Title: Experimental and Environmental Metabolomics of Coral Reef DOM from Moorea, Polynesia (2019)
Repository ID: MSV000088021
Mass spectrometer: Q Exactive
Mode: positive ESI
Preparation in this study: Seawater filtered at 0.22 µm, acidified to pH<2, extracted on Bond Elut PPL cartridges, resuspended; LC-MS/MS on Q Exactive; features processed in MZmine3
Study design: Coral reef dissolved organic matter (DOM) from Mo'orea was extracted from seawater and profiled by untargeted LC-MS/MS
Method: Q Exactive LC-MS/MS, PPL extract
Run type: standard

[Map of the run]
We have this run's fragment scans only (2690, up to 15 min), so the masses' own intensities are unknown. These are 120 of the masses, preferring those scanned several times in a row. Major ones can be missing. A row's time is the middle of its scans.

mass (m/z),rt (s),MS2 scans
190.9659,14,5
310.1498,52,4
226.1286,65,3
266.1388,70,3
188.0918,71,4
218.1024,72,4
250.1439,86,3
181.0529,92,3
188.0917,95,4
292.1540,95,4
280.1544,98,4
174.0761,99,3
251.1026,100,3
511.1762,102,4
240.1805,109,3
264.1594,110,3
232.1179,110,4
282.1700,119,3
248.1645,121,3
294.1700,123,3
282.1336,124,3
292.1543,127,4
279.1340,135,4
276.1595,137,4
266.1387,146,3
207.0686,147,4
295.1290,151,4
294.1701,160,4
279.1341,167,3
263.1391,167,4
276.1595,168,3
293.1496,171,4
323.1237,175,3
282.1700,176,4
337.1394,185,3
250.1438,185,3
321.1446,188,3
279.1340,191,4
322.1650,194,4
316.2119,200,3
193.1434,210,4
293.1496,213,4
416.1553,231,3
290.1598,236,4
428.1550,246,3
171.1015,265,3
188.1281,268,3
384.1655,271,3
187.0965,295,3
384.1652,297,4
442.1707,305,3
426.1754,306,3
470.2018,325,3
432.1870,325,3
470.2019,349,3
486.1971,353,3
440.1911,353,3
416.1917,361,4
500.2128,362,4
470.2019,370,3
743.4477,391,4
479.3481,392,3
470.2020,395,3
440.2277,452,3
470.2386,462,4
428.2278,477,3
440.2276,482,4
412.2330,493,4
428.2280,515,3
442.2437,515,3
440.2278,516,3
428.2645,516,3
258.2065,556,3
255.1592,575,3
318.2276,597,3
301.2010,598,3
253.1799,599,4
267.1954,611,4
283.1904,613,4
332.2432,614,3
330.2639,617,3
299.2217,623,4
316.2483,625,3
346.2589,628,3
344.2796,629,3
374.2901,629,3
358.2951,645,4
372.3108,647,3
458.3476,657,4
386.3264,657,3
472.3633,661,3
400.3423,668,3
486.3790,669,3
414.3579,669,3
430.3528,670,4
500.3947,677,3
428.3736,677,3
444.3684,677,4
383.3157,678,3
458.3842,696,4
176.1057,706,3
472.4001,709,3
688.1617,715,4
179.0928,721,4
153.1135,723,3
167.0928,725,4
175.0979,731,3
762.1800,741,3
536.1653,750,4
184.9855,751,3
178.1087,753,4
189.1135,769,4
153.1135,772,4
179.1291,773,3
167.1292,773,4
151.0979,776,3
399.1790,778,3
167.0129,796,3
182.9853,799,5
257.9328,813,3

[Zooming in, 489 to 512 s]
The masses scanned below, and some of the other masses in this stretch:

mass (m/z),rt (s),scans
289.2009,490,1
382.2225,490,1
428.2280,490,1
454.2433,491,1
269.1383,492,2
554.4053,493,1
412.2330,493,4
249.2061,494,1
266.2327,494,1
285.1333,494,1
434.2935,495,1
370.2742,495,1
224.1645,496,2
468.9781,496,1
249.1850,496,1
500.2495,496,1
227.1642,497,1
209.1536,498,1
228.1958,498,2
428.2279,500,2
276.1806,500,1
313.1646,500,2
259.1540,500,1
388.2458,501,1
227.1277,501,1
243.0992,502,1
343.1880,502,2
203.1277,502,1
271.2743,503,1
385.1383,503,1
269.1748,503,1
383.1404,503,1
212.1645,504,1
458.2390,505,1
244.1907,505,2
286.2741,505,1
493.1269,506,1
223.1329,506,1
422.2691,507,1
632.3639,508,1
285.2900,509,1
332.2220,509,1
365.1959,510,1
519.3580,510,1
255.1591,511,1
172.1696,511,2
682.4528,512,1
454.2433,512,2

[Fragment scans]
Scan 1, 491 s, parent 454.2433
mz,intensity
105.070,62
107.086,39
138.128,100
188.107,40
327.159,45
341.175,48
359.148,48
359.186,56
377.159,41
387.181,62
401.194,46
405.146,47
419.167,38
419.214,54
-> Best ion formula, uncertain: C23H36NO8+. Confidence 0.81.
Assigned peaks: 105.070 C8H9+; 107.086 C8H11+; 188.107 C12H14NO+; 327.159 C20H23O4+; 341.175 C21H25O4+; 359.148 C20H23O6+; 359.186 C21H27O5+; 377.159 C20H25O7+; 387.181 C22H27O6+

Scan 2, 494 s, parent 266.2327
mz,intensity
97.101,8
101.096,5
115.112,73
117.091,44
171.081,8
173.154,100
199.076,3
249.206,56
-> [M+NH4]+ of C13H28O4; best candidate, uncertain: Tri(propylene glycol) butyl ether, CCCCOCC(C)OCC(C)OCC(C)O. Confidence 0.70. Likely class: Organooxygen compounds.
Possible structures for C13H28O4 [M+NH4]+ (probability): Tri(propylene glycol) butyl ether, CCCCOCC(C)OCC(C)OCC(C)O 0.70; 3-[3-(3-butoxypropoxy)propoxy]propan-1-ol, CCCCOCCCOCCCOCCCO 0.08; other 0.22
Assigned peaks: 97.101 C7H13+; 101.096 C6H13O+; 115.112 C7H15O+; 117.091 C6H13O2+; 173.154 C10H21O2+; 249.206 C13H29O4+ (NH3 lost)

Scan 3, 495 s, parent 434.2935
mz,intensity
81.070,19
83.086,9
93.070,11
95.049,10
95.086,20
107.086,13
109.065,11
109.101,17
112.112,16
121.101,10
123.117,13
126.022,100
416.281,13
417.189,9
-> Likely formula C22H43NO5S ([M+H]+, ion C22H44NO5S+). Confidence 0.85. Likely class: Fatty Acyls.
Assigned peaks: 81.070 C6H9+; 83.086 C6H11+; 93.070 C7H9+; 95.049 C6H7O+; 95.086 C7H11+; 107.086 C8H11+; 109.065 C7H9O+; 109.101 C8H13+; 112.112 C7H14N+; 121.101 C9H13+; 123.117 C9H15+; 126.022 C2H8NO3S+

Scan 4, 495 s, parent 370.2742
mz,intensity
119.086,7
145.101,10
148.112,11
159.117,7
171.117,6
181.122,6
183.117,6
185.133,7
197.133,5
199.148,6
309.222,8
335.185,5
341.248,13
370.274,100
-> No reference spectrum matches. Tentative formulas, best first: C24H36NO2+, score 0.82. Assuming C24H36NO2+: peaks explained: 341.248 C23H33O2+, 309.222 C22H29O+, 199.148 C15H19+, 197.133 C15H17+, 185.133 C14H17+, 183.117 C14H15+, 181.122 C11H17O2+, 171.117 C13H15+, 159.117 C12H15+, 148.112 C10H14N+, 145.101 C11H13+, 119.086 C9H11+.

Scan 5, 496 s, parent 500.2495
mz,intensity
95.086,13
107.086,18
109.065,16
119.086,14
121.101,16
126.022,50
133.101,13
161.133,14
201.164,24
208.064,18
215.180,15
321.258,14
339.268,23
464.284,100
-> Likely formula C24H34O10 ([M+NH4]+, ion C24H38NO10+). This scan alone may not settle the call. Confidence 0.90.
Assigned peaks: 95.086 C7H11+; 107.086 C8H11+; 109.065 C7H9O+; 119.086 C9H11+; 121.101 C9H13+; 133.101 C10H13+; 161.133 C12H17+; 201.164 C15H21+; 215.180 C16H23+

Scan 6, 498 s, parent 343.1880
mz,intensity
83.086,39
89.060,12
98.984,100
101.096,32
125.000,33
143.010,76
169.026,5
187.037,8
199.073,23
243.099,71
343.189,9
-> [M+H]+ of C14H31O7P; best candidate, uncertain: bis(2-butoxyethyl) 2-hydroxyethyl phosphate, CCCCOCCOP(=O)(OCCO)OCCOCCCC. Confidence 0.63. Likely class: Organic phosphoric acids and derivatives.
Possible structures for C14H31O7P [M+H]+ (probability): bis(2-butoxyethyl) 2-hydroxyethyl phosphate, CCCCOCCOP(=O)(OCCO)OCCOCCCC 0.63; CCCCOCCOCCOP(=O)(O)OCCOCCCC (in silico) 0.05; other 0.32
Assigned peaks: 83.086 C6H11+; 89.060 C4H9O2+; 98.984 H4O4P+; 101.096 C6H13O+; 125.000 C2H6O4P+; 143.010 C2H8O5P+; 169.026 C4H10O5P+ (C10H22O2 lost); 187.037 C4H12O6P+ (C10H20O lost); 199.073 C6H16O5P+ (C8H16O2 lost); 243.099 C8H20O6P+ (C6H12O lost); 343.189 C14H32O7P+ precursor

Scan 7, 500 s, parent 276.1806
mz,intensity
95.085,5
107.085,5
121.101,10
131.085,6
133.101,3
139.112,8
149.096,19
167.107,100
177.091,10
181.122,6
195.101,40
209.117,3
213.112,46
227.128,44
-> Ion formula C13H26NO5+; adduct and structure open. Confidence 1.00.
Assigned peaks: 95.085 C7H11+ (C6H15NO5 lost); 107.085 C8H11+; 121.101 C9H13+; 131.085 C10H11+; 139.112 C9H15O+ (C4H11NO4 lost); 149.096 C10H13O+; 167.107 C10H15O2+; 177.091 C11H13O2+; 181.122 C11H17O2+; 195.101 C11H15O3+; 213.112 C11H17O4+; 227.128 C12H19O4+

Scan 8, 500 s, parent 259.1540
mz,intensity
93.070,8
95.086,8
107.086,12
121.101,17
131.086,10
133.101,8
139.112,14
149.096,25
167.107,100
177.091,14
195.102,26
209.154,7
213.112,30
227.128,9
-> Tentatively dimethyl 4-oxoundecanedioate, COC(=O)CCCCCCC(=O)CCC(=O)OC or a related isomer (C13H22O5, [M+H]+). Confidence 0.51.
Possible structures for C13H22O5 [M+H]+ (probability): dimethyl 4-oxoundecanedioate, COC(=O)CCCCCCC(=O)CCC(=O)OC 0.14; other 0.86
Assigned peaks: 93.070 C7H9+ (C6H14O5 lost); 95.086 C7H11+ (C6H12O5 lost); 107.086 C8H11+ (C5H12O5 lost); 121.101 C9H13+ (C4H10O5 lost); 131.086 C10H11+; 133.101 C10H13+; 139.112 C9H15O+ (C4H8O4 lost); 149.096 C10H13O+; 167.107 C10H15O2+ (C3H8O3 lost); 177.091 C11H13O2+; 195.102 C11H15O3+; 213.112 C11H17O4+ (C2H6O lost); 227.128 C12H19O4+ (CH4O lost)

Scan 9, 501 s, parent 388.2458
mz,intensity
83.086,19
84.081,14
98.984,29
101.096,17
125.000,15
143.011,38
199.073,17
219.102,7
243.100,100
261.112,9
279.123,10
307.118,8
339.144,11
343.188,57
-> Reads as calcium adduct ion (CaC15H39N3O4Na+). Confidence 0.52.

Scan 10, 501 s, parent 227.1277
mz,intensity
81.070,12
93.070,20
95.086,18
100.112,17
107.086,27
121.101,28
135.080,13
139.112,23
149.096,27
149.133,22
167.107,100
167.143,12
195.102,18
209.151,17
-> Likely formula C12H18O4 ([M+H]+, ion C12H19O4+). Confidence 0.92.
Assigned peaks: 81.070 C6H9+ (C6H10O4 lost); 93.070 C7H9+ (C5H10O4 lost); 95.086 C7H11+ (C5H8O4 lost); 107.086 C8H11+ (C4H8O4 lost); 121.101 C9H13+ (C3H6O4 lost); 135.080 C9H11O+ (C3H8O3 lost); 139.112 C9H15O+ (C3H4O3 lost); 149.096 C10H13O+ (C2H6O3 lost); 149.133 C11H17+ (CH2O4 lost); 167.107 C10H15O2+ (C2H4O2 lost); 195.102 C11H15O3+ (CH4O lost)

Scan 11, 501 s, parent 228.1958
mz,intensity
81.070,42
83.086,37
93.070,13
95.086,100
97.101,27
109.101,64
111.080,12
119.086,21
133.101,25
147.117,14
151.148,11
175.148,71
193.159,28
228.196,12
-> Ion formula C13H26NO2+; adduct and structure open. Confidence 1.00. Likely class: Fatty Acyls.
Assigned peaks: 81.070 C6H9+ (C7H17NO2 lost); 83.086 C6H11+ (C7H15NO2 lost); 93.070 C7H9+; 95.086 C7H11+ (C6H15NO2 lost); 97.101 C7H13+ (C6H13NO2 lost); 109.101 C8H13+ (C5H13NO2 lost); 111.080 C7H11O+ (C6H15NO lost); 119.086 C9H11+; 133.101 C10H13+; 147.117 C11H15+; 151.148 C11H19+ (C2H7NO2 lost); 175.148 C13H19+ (2 H2O + NH3 lost); 193.159 C13H21O+ (H2O + NH3 lost); 228.196 C13H26NO2+ precursor

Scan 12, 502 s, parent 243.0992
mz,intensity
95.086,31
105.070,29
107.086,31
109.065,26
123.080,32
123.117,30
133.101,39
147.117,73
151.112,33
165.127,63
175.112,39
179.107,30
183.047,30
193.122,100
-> Best ion formula, uncertain: C13H16NaO3+. This ion alone may not settle the call. Confidence 0.88.
Assigned peaks: 95.086 C7H11+ (C6H5NaO3 lost); 105.070 C8H9+ (C5H7NaO3 lost); 107.086 C8H11+ (C5H5NaO3 lost); 109.065 C7H9O+ (C6H7NaO2 lost); 123.080 C8H11O+ (C5H5NaO2 lost); 123.117 C9H15+ (C4HNaO3 lost); 133.101 C10H13+ (C3H3NaO3 lost); 147.117 C11H15+ (C2HNaO3 lost); 151.112 C10H15O+ (C3HNaO2 lost); 175.112 C12H15O+ (CHNaO2 lost); 179.107 C11H15O2+ (C2HNaO lost)

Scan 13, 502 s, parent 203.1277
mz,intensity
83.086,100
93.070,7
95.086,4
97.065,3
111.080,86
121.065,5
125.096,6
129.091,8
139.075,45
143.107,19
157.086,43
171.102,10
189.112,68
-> Likely formula C10H18O4 ([M+H]+, ion C10H19O4+). Confidence 0.99. Likely class: Fatty Acyls.
Possible structures for C10H18O4 [M+H]+ (probability): 8-ethoxy-8-oxooctanoic acid, CCOC(=O)CCCCCCC(=O)O 0.18; Dimethyl suberate, COC(=O)CCCCCCC(=O)OC 0.13; Sebacic acid, O=C(O)CCCCCCCCC(=O)O 0.09; COC(=O)CCCCCCCC(=O)O 0.08; other 0.52
Assigned peaks: 83.086 C6H11+ (C4H8O4 lost); 93.070 C7H9+; 95.086 C7H11+ (C3H8O4 lost); 111.080 C7H11O+ (C3H8O3 lost); 121.065 C8H9O+; 125.096 C8H13O+ (C2H6O3 lost); 129.091 C7H13O2+ (C3H6O2 lost); 139.075 C8H11O2+; 143.107 C8H15O2+ (C2H4O2 lost); 157.086 C8H13O3+ (C2H6O lost); 171.102 C9H15O3+ (CH4O lost); 189.112 C9H17O4+ (CH2 lost)

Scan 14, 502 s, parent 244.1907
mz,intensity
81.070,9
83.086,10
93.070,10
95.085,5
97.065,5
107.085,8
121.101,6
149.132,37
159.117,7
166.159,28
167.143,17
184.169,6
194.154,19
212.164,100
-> Likely formula C13H25NO3 ([M+H]+, ion C13H26NO3+). Confidence 1.00. Likely class: Fatty Acyls.
Assigned peaks: 81.070 C6H9+ (C7H17NO3 lost); 83.086 C6H11+ (C7H15NO3 lost); 93.070 C7H9+; 95.085 C7H11+ (C6H15NO3 lost); 97.065 C6H9O+ (C7H17NO2 lost); 107.085 C8H11+; 121.101 C9H13+; 149.132 C11H17+; 159.117 C12H15+; 166.159 C11H20N+ (C2H6O3 lost); 167.143 C11H19O+ (C2H7NO2 lost); 184.169 C11H22NO+ (C2H4O2 lost); 194.154 C12H20NO+; 212.164 C12H22NO2+ (CH4O lost)

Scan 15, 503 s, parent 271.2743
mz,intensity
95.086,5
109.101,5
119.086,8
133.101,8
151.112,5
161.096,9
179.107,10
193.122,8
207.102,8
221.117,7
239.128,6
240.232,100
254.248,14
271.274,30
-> Likely formula C16H34N2O ([M+H]+, ion C16H35N2O+). Confidence 0.99.
Assigned peaks: 95.086 C7H11+; 109.101 C8H13+; 119.086 C9H11+; 133.101 C10H13+; 240.232 C15H30NO+ (CH5N lost); 254.248 C16H32NO+ (NH3 lost); 271.274 C16H35N2O+ precursor

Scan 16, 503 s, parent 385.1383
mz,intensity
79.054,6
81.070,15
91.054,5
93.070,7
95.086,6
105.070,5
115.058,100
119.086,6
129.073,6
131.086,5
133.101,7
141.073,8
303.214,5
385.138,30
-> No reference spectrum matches. No formula scored well. Small ions: 133.101 C10H13+, 119.086 C9H11+, 95.086 C7H11+, 93.070 C7H9+, 91.054 C7H7+, 81.070 C6H9+, 79.054 C6H7+.

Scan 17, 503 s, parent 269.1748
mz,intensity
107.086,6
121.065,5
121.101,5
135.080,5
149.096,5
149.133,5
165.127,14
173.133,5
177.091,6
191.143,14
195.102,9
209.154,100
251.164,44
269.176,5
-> Likely formula C15H24O4 ([M+H]+, ion C15H25O4+). Confidence 0.93.
Assigned peaks: 107.086 C8H11+ (C7H14O4 lost); 121.065 C8H9O+ (C7H16O3 lost); 121.101 C9H13+ (C6H12O4 lost); 135.080 C9H11O+ (C6H14O3 lost); 149.096 C10H13O+ (C5H12O3 lost); 149.133 C11H17+ (C4H8O4 lost); 165.127 C11H17O+ (C4H8O3 lost); 173.133 C13H17+; 191.143 C13H19O+ (C2H6O3 lost); 195.102 C11H15O3+ (C4H10O lost); 209.154 C13H21O2+ (C2H4O2 lost); 251.164 C15H23O3+ (H2O lost); 269.176 C15H25O4+ precursor

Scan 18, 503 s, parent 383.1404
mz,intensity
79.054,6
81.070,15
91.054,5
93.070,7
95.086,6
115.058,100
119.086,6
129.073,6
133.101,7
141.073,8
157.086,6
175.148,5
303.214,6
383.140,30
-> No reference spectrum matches. No formula scored well. Small ions: 157.086 C8H13O3+, 133.101 C10H13+, 119.086 C9H11+, 95.086 C7H11+, 93.070 C7H9+, 91.054 C7H7+, 81.070 C6H9+, 79.054 C6H7+.

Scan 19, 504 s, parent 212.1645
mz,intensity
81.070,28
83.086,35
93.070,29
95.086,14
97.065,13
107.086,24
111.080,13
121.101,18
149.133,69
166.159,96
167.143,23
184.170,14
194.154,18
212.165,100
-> Ion formula C12H22NO2+; adduct and structure open. Confidence 1.00.
Assigned peaks: 81.070 C6H9+ (C6H13NO2 lost); 83.086 C6H11+ (C6H11NO2 lost); 93.070 C7H9+ (C5H13NO2 lost); 95.086 C7H11+ (C5H11NO2 lost); 97.065 C6H9O+ (C6H13NO lost); 107.086 C8H11+ (C4H11NO2 lost); 111.080 C7H11O+ (C5H11NO lost); 121.101 C9H13+ (C3H9NO2 lost); 149.133 C11H17+ (CH5NO2 lost); 166.159 C11H20N+ (CH2O2 lost); 167.143 C11H19O+ (CH3NO lost); 184.170 C11H22NO+ (CO lost); 194.154 C12H20NO+ (H2O lost); 212.165 C12H22NO2+ precursor

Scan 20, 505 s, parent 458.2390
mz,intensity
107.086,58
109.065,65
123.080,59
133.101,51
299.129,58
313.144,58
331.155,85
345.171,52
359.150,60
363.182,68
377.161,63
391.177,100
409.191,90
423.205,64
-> Likely formula C22H32O9 ([M+NH4]+, ion C22H36NO9+).

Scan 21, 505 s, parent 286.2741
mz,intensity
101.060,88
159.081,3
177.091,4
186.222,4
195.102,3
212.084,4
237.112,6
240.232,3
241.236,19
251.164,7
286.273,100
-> Ion formula C17H36NO2+; adduct and structure open. Confidence 0.94.
Assigned peaks: 101.060 C5H9O2+ (C12H27N lost); 186.222 C12H28N+ (C5H8O2 lost); 286.273 C17H36NO2+ precursor

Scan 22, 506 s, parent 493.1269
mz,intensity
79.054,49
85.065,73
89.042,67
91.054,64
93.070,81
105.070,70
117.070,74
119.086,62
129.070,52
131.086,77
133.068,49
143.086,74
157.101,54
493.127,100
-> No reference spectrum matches. Tentative formulas, best first: C22H25N2O9S+, score 0.11. Small ions: 157.101 C12H13+, 143.086 C11H11+, 131.086 C10H11+, 129.070 C10H9+, 119.086 C9H11+, 117.070 C9H9+, 105.070 C8H9+, 93.070 C7H9+, 91.054 C7H7+, 85.065 C5H9O+, 79.054 C6H7+. Often a marker: 91.054 (benzyl or tropylium); isomers are possible.

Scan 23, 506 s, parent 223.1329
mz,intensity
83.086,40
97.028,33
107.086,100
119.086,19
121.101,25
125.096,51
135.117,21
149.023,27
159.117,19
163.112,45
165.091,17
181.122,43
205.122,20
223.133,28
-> Ion formula C13H19O3+; adduct and structure open. Confidence 1.00.
Assigned peaks: 83.086 C6H11+ (C7H8O3 lost); 97.028 C5H5O2+ (C8H14O lost); 107.086 C8H11+ (C5H8O3 lost); 119.086 C9H11+ (C4H8O3 lost); 121.101 C9H13+ (C4H6O3 lost); 125.096 C8H13O+ (C5H6O2 lost); 135.117 C10H15+ (C3H4O3 lost); 159.117 C12H15+ (CH2O2 + H2O lost); 163.112 C11H15O+ (C2H4O2 lost); 165.091 C10H13O2+ (C3H6O lost); 181.122 C11H17O2+ (C2H2O lost); 205.122 C13H17O2+ (H2O lost); 223.133 C13H19O3+ precursor

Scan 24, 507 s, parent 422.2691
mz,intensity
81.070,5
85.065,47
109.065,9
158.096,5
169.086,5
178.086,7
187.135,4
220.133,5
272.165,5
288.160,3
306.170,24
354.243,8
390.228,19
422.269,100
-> Best ion formula, uncertain: C27H36NO3+. Confidence 0.56.
Assigned peaks: 81.070 C6H9+; 85.065 C5H9O+; 109.065 C7H9O+; 158.096 C11H12N+; 169.086 C9H13O3+; 178.086 C10H12NO2+; 220.133 C13H18NO2+; 272.165 C17H22NO2+ (C10H14O lost); 288.160 C17H22NO3+ (C10H14 lost); 354.243 C23H32NO2+ (C4H4O lost); 422.269 C27H36NO3+ precursor

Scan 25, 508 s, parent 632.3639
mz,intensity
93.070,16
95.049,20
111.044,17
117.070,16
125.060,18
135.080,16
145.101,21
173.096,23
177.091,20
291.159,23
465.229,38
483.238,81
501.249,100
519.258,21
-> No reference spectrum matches. No formula scored well. Small ions: 145.101 C11H13+, 135.080 C9H11O+, 125.060 C7H9O2+, 117.070 C9H9+, 111.044 C6H7O2+, 95.049 C6H7O+, 93.070 C7H9+.

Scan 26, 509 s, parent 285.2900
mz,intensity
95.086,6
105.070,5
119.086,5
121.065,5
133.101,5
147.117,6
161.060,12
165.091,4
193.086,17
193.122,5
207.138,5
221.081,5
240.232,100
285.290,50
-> [M+H]+ of C17H36N2O; probably N-[3-(Dimethylamino)propyl]dodecanamide, CCCCCCCCCCCC(=O)NCCCN(C)C or a near isomer. Confidence 0.76.
Possible structures for C17H36N2O [M+H]+ (probability): N-[3-(Dimethylamino)propyl]dodecanamide, CCCCCCCCCCCC(=O)NCCCN(C)C 0.16; other 0.84
Assigned peaks: 95.086 C7H11+; 105.070 C8H9+; 119.086 C9H11+; 133.101 C10H13+; 147.117 C11H15+; 240.232 C15H30NO+ (C2H7N lost); 285.290 C17H37N2O+ precursor

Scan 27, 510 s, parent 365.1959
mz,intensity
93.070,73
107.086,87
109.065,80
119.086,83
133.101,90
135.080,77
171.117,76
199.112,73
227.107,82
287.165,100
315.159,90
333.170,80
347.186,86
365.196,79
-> Likely formula C20H28O6 ([M+H]+, ion C20H29O6+). Confidence 0.85.
Assigned peaks: 93.070 C7H9+; 107.086 C8H11+; 109.065 C7H9O+; 119.086 C9H11+; 133.101 C10H13+; 135.080 C9H11O+; 171.117 C13H15+ (C7H14O6 lost); 199.112 C14H15O+ (C6H14O5 lost); 287.165 C18H23O3+ (C2H6O3 lost); 315.159 C19H23O4+; 333.170 C19H25O5+ (CH4O lost); 347.186 C20H27O5+ (H2O lost); 365.196 C20H29O6+ precursor

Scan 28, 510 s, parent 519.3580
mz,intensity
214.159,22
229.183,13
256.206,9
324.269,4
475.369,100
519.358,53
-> Likely formula C33H46N2O3 ([M+H]+, ion C33H47N2O3+). Confidence 0.73.
Assigned peaks: 214.159 C15H20N+; 229.183 C16H23N+•; 256.206 C18H26N+; 324.269 C23H34N+ (C10H13NO3 lost); 475.369 C32H47N2O+ (CO2 lost); 519.358 C33H47N2O3+ precursor

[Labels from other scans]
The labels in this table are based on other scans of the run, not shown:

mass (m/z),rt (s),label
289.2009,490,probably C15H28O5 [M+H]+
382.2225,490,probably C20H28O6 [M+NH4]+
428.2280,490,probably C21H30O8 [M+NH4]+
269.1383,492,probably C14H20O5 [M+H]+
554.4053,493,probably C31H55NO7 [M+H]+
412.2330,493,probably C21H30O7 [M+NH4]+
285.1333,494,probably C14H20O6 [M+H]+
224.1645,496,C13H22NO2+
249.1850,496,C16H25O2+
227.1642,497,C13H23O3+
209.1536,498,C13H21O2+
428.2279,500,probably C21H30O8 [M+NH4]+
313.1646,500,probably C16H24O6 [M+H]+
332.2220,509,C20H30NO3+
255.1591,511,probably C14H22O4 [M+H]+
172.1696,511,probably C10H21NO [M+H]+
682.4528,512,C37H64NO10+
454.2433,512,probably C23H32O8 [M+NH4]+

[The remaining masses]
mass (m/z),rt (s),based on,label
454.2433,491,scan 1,tentatively C23H36NO8+
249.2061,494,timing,"probably [M+H]+ of the molecule that gives 266.2327 (tentatively Tri(propylene glycol) butyl ether), usually a lab contaminant"
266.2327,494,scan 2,"tentatively Tri(propylene glycol) butyl ether, C13H28O4 [M+NH4]+, usually a lab contaminant"
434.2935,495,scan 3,probably C22H43NO5S [M+H]+
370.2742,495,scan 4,unknown
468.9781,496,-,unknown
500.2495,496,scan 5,probably C24H34O10 [M+NH4]+
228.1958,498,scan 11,C13H26NO2+
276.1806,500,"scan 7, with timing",probably [M+NH4]+ of the molecule that gives 259.1540 (tentatively dimethyl 4-oxoundecanedioate or an isomer)
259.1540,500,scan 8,"tentatively dimethyl 4-oxoundecanedioate or an isomer, C13H22O5 [M+H]+"
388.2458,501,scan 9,probably a calcium adduct ion
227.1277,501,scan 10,probably C12H18O4 [M+H]+
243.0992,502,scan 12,tentatively C13H16NaO3+
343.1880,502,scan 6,"tentatively bis(2-butoxyethyl) 2-hydroxyethyl phosphate, C14H31O7P [M+H]+, usually a lab contaminant"
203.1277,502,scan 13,probably C10H18O4 [M+H]+
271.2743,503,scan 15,probably C16H34N2O [M+H]+
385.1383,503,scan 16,unknown
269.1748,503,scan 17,probably C15H24O4 [M+H]+
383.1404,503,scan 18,unknown
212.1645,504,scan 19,C12H22NO2+
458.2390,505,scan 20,probably C22H32O9 [M+NH4]+
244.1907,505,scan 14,probably C13H25NO3 [M+H]+
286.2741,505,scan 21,C17H36NO2+
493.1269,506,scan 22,unknown
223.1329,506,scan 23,C13H19O3+
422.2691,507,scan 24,tentatively C27H36NO3+
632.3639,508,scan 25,unknown
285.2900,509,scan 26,"likely N-[3-(Dimethylamino)propyl]dodecanamide or an isomer, C17H36N2O [M+H]+, usually a lab contaminant"
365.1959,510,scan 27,probably C20H28O6 [M+H]+
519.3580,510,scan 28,probably C33H46N2O3 [M+H]+

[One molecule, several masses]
- At 494 s, 2 masses probably come from one molecule, tentatively Tri(propylene glycol) butyl ether (C13H28O4), usually a lab contaminant: 266.2327 [M+NH4]+ and 249.2061 [M+H]+.
- At 500 s, 2 masses probably come from one molecule, tentatively dimethyl 4-oxoundecanedioate or an isomer (C13H22O5): 259.1540 [M+H]+ and 276.1806 [M+NH4]+.